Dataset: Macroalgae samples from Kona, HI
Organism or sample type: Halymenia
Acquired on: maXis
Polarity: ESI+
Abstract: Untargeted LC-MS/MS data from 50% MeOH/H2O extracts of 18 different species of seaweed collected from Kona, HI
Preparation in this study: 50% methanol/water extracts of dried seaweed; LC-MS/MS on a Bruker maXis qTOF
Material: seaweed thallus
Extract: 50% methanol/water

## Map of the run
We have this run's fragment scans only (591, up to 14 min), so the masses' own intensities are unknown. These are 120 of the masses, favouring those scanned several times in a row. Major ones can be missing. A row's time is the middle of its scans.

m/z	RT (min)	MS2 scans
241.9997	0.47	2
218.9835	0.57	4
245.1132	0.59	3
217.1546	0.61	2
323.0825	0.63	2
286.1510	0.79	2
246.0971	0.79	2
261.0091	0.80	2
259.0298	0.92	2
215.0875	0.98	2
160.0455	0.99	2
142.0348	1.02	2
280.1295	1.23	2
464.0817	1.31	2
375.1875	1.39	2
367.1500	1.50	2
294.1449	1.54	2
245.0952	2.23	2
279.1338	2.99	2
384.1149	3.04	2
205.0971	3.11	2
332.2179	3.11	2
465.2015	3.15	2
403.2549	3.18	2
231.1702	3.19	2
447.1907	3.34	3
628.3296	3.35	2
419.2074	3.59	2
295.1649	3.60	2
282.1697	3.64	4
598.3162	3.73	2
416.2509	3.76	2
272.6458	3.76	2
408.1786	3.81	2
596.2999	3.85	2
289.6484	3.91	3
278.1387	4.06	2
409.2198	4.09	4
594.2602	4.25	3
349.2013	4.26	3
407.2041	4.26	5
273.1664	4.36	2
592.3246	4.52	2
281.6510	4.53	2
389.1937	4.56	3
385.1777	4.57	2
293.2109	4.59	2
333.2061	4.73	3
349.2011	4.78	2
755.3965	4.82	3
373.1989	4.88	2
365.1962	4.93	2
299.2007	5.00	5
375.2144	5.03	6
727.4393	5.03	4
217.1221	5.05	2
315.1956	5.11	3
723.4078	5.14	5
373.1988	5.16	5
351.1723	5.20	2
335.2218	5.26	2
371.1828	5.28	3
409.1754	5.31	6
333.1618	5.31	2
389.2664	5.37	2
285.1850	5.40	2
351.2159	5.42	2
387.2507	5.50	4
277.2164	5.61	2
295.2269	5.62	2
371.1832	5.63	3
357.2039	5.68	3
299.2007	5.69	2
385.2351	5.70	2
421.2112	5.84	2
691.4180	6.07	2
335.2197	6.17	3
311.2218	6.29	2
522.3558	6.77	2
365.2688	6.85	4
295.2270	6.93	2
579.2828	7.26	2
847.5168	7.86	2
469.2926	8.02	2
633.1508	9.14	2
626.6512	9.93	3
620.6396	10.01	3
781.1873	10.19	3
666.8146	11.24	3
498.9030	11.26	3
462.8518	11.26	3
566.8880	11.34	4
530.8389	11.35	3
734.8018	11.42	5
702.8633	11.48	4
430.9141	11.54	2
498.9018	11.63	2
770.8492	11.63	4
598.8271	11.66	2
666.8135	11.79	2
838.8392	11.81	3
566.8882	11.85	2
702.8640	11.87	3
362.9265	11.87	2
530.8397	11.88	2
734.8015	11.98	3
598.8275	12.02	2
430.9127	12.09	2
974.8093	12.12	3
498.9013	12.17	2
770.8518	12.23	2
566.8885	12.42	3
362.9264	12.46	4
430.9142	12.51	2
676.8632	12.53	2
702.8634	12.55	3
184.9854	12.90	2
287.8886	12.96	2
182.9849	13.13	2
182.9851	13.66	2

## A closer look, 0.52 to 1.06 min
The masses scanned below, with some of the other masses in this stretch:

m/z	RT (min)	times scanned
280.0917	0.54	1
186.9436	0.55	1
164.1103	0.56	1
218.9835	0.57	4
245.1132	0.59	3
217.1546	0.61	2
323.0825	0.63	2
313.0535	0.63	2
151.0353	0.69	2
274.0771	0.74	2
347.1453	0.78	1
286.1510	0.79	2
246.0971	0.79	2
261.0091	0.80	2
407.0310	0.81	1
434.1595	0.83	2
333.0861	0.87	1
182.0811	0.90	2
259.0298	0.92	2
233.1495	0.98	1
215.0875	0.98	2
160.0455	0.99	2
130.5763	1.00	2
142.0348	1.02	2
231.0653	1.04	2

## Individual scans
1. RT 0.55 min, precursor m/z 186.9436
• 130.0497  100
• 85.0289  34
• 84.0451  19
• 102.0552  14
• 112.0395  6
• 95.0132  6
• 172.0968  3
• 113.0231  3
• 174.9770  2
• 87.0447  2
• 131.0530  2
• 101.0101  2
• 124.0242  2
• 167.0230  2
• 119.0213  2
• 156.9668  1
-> Formula: undetermined. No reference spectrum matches.

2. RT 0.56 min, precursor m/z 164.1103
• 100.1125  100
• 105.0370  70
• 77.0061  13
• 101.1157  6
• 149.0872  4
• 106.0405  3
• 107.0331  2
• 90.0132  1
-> Ion C7H18NOS+, likely [M+H]+ of C7H17NOS; structure open. Likely class: Organonitrogen compounds.
Possible structures for C7H17NOS [M+H]+ (probability):
3-methylsulfinyl-N-propylpropan-1-amine, CCCNCCCS(C)=O (22%)
3-methylsulfinyl-N-propan-2-ylpropan-1-amine, CC(C)NCCCS(C)=O (7%)
other (71%)
Annotated peaks:
77.0061 = C2H5OS+ (C5H13N lost)
100.1125 = C6H14N+ (CH4OS lost)
105.0370 = C4H9OS+ (C3H9N lost)

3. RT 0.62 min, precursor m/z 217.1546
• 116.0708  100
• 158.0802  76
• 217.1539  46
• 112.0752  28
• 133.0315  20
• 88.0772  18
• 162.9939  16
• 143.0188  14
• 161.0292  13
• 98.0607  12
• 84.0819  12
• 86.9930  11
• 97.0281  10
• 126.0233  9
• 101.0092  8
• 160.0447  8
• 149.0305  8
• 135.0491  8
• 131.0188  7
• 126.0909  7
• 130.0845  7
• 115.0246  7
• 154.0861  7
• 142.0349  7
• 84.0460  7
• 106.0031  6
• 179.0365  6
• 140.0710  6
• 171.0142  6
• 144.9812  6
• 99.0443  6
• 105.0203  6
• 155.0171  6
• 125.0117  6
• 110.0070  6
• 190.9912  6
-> Tentative composition C10H21N2O3+.
Annotated peaks:
97.0281 = C5H5O2+
98.0607 = C5H8NO+
99.0443 = C5H7O2+
112.0752 = C6H10NO+
116.0708 = C5H10NO2+
126.0909 = C7H12NO+ (C3H9NO2 lost)
140.0710 = C7H10NO2+
154.0861 = C8H12NO2+
158.0802 = C7H12NO3+ (C3H9N lost)
217.1539 = precursor

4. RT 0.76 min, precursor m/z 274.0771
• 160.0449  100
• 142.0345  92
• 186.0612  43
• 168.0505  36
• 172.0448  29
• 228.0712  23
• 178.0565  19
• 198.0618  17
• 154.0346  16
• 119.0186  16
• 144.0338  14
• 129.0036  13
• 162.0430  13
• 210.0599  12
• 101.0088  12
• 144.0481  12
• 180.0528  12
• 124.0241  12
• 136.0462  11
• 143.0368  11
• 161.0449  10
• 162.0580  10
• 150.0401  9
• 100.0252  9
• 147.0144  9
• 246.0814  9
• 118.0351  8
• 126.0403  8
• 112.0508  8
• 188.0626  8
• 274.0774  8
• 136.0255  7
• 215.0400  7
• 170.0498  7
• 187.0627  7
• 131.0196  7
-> Losses from the precursor: CH2O2 to 228.0712, CH2O2 + H2O to 210.0599, C5H8O4 to 142.0345. Formula: undetermined. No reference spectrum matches.

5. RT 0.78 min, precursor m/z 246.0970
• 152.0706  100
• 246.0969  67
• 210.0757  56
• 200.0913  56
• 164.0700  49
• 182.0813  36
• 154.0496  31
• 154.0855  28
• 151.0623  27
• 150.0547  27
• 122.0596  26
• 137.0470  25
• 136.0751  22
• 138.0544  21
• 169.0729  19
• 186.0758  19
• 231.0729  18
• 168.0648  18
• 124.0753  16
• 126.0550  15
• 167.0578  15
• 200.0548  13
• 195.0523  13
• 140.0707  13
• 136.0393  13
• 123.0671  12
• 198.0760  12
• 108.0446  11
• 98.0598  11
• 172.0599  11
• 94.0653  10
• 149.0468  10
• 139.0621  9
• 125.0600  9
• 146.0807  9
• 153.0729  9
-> The ion is C10H16NO6+. Likely class: Carboxylic acids and derivatives.
Annotated peaks:
94.0653 = C6H8N+
98.0598 = C5H8NO+
108.0446 = C6H6NO+
122.0596 = C7H8NO+
123.0671 = C7H9NO+•
124.0753 = C7H10NO+
125.0600 = C7H9O2+
126.0550 = C6H8NO2+
136.0393 = C7H6NO2+
136.0751 = C8H10NO+
137.0470 = C7H7NO2+•
138.0544 = C7H8NO2+
140.0707 = C7H10NO2+
146.0807 = C6H12NO3+
150.0547 = C8H8NO2+
151.0623 = C8H9NO2+•
152.0706 = C8H10NO2+ (C2H6O4 lost)
154.0496 = C7H8NO3+ (C3H8O3 lost)
154.0855 = C8H12NO2+ (C2H4O4 lost)
164.0700 = C9H10NO2+
167.0578 = C8H9NO3+•
168.0648 = C8H10NO3+ (C2H6O3 lost)
169.0729 = C8H11NO3+•
172.0599 = C7H10NO4+ (C3H6O2 lost)
182.0813 = C9H12NO3+ (CH2O2 + H2O lost)
186.0758 = C8H12NO4+ (C2H4O2 lost)
195.0523 = C9H9NO4+•
198.0760 = C9H12NO4+ (CH4O2 lost)
200.0548 = C8H10NO5+ (C2H6O lost)
200.0913 = C9H14NO4+ (CH2O2 lost)
210.0757 = C10H12NO4+ (2 H2O lost)
231.0729 = C9H13NO6+•
246.0969 = precursor

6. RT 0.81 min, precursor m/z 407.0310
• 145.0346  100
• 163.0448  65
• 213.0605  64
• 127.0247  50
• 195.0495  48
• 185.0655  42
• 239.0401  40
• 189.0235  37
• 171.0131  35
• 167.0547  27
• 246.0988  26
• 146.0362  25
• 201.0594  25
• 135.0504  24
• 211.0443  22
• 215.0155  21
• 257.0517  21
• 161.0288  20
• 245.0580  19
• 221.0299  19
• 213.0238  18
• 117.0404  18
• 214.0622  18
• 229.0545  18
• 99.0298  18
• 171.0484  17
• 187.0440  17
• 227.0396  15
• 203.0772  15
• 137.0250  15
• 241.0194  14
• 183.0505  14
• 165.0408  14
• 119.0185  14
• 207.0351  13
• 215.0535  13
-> Level 4: C18H9F3N2O4S | [M+H]+.
Annotated peaks:
245.0580 = C15H8F3+

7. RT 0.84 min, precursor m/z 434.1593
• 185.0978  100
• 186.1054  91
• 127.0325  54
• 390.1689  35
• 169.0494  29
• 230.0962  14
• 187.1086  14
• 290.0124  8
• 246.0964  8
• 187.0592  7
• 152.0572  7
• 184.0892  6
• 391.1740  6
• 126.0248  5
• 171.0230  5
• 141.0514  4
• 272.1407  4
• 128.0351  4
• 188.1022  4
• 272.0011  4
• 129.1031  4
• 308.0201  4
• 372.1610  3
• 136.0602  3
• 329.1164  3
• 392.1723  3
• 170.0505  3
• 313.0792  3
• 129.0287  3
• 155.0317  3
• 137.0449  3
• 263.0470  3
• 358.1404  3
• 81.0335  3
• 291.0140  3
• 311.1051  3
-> Losses from the precursor: CO2 to 390.1689. Formula candidates: C17H28N3O8S+, score 0.24. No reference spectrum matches.

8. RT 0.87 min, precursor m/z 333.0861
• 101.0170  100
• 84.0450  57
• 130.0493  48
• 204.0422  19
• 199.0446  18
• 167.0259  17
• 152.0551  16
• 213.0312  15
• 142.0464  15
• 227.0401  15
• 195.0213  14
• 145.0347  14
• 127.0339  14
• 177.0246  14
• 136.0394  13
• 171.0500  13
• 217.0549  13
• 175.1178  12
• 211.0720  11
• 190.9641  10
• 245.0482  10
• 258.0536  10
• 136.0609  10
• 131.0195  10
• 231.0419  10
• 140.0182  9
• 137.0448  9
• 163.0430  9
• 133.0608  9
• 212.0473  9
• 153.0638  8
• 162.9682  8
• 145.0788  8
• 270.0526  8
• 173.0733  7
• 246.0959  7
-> Losses from the precursor: C2H5NO2 to 258.0536, C5H7NO3 to 204.0422. By mass alone: 130.0493 C5H8NO3+, 84.0450 C4H6NO+. Formula: undetermined. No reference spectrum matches.

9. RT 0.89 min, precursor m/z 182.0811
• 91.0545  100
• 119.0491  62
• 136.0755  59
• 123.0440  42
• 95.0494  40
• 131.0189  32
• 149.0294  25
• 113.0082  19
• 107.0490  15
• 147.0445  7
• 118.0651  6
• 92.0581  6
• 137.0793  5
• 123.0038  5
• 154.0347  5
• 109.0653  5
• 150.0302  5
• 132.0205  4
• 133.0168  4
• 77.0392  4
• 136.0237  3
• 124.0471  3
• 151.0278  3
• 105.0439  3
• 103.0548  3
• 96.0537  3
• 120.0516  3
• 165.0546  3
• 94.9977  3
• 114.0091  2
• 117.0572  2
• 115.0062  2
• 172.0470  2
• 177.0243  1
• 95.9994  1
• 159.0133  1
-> Level 3: C9H11NO3 | [M+H]+ | Tyrosine or isomer | NC(Cc1ccc(O)cc1)C(=O)O. (Carboxylic acids and derivatives).
Annotated peaks:
77.0392 = C6H5+
91.0545 = C7H7+ (C2H5NO3 lost)
95.0494 = C6H7O+ (C3H5NO2 lost)
103.0548 = C8H7+ (CH5NO3 lost)
107.0490 = C7H7O+ (C2H5NO2 lost)
109.0653 = C7H9O+ (C2H3NO2 lost)
118.0651 = C8H8N+ (CH2O2 + H2O lost)
119.0491 = C8H7O+ (CH5NO2 lost)
123.0440 = C7H7O2+ (C2H5NO lost)
136.0755 = C8H10NO+ (CH2O2 lost)
147.0445 = C9H7O2+ (H2O + NH3 lost)
165.0546 = C9H9O3+ (NH3 lost)

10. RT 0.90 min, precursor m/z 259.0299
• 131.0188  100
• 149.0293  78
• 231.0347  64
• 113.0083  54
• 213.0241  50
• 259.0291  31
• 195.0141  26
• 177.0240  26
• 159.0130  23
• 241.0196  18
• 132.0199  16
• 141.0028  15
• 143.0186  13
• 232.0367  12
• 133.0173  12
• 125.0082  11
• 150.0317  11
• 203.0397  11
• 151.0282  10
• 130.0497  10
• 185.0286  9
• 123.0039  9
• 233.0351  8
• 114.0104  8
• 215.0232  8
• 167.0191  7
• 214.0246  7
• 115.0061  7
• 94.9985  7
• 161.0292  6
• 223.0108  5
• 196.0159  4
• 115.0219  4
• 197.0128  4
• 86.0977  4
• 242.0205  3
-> Losses from the precursor: H2O to 241.0196, CO to 231.0347, CH2O2 to 213.0241, CH2O2 + H2O to 195.0141. Formula: undetermined. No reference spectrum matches.

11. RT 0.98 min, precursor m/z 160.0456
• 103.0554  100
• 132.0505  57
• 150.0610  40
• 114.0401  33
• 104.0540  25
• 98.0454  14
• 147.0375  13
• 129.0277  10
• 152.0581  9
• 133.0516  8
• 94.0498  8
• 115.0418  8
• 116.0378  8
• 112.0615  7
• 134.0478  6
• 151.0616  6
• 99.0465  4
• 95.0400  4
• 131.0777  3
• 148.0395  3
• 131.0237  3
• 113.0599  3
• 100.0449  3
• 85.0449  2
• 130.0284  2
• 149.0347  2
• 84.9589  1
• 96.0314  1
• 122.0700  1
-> Losses from the precursor: CO to 132.0505, CH2O2 to 114.0401. Formula: undetermined. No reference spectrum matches.

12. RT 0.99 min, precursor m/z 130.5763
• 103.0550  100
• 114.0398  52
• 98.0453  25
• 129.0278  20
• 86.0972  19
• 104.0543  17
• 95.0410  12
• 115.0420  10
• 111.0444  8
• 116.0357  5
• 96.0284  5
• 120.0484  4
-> Formula: undetermined. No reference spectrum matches.

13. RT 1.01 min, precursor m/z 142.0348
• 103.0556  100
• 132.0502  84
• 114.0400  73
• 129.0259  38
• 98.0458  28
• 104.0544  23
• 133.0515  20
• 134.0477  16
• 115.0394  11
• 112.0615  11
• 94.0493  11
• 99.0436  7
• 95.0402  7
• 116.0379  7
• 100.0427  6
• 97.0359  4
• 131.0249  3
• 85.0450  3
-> Losses from the precursor: CO to 114.0400, CO2 to 98.0458. Formula: undetermined. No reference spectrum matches.

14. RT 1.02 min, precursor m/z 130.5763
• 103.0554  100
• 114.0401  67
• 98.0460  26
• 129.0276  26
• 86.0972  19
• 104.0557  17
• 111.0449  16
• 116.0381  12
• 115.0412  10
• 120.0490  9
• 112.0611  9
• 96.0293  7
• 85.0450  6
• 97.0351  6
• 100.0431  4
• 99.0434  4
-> Formula: undetermined. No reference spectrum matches.

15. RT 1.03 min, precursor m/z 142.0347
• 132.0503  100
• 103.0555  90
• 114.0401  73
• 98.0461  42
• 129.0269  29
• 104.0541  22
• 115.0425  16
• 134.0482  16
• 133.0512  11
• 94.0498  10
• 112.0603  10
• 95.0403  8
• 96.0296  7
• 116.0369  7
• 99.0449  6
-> Losses from the precursor: CO to 114.0401, CO2 to 98.0461. Formula: undetermined. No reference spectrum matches.

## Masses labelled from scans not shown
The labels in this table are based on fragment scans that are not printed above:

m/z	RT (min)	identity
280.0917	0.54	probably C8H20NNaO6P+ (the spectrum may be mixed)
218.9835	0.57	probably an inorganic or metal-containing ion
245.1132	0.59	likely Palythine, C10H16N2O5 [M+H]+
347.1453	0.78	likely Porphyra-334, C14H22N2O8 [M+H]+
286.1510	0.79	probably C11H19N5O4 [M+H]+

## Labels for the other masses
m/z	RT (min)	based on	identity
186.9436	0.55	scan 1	unassigned
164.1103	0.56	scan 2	probably C7H17NOS [M+H]+
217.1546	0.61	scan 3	tentatively C10H21N2O3+
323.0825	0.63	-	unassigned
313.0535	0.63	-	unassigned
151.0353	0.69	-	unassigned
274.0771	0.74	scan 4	unassigned
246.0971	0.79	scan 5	C10H16NO6+
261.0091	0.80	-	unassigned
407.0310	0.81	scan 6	probably C18H9F3N2O4S [M+H]+
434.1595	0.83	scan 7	unassigned
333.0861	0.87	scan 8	unassigned
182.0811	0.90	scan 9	tentatively Tyrosine or an isomer, C9H11NO3 [M+H]+
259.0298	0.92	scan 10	unassigned
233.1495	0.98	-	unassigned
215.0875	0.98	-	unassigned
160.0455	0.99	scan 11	unassigned
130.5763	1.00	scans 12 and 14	unassigned
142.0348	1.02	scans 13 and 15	unassigned
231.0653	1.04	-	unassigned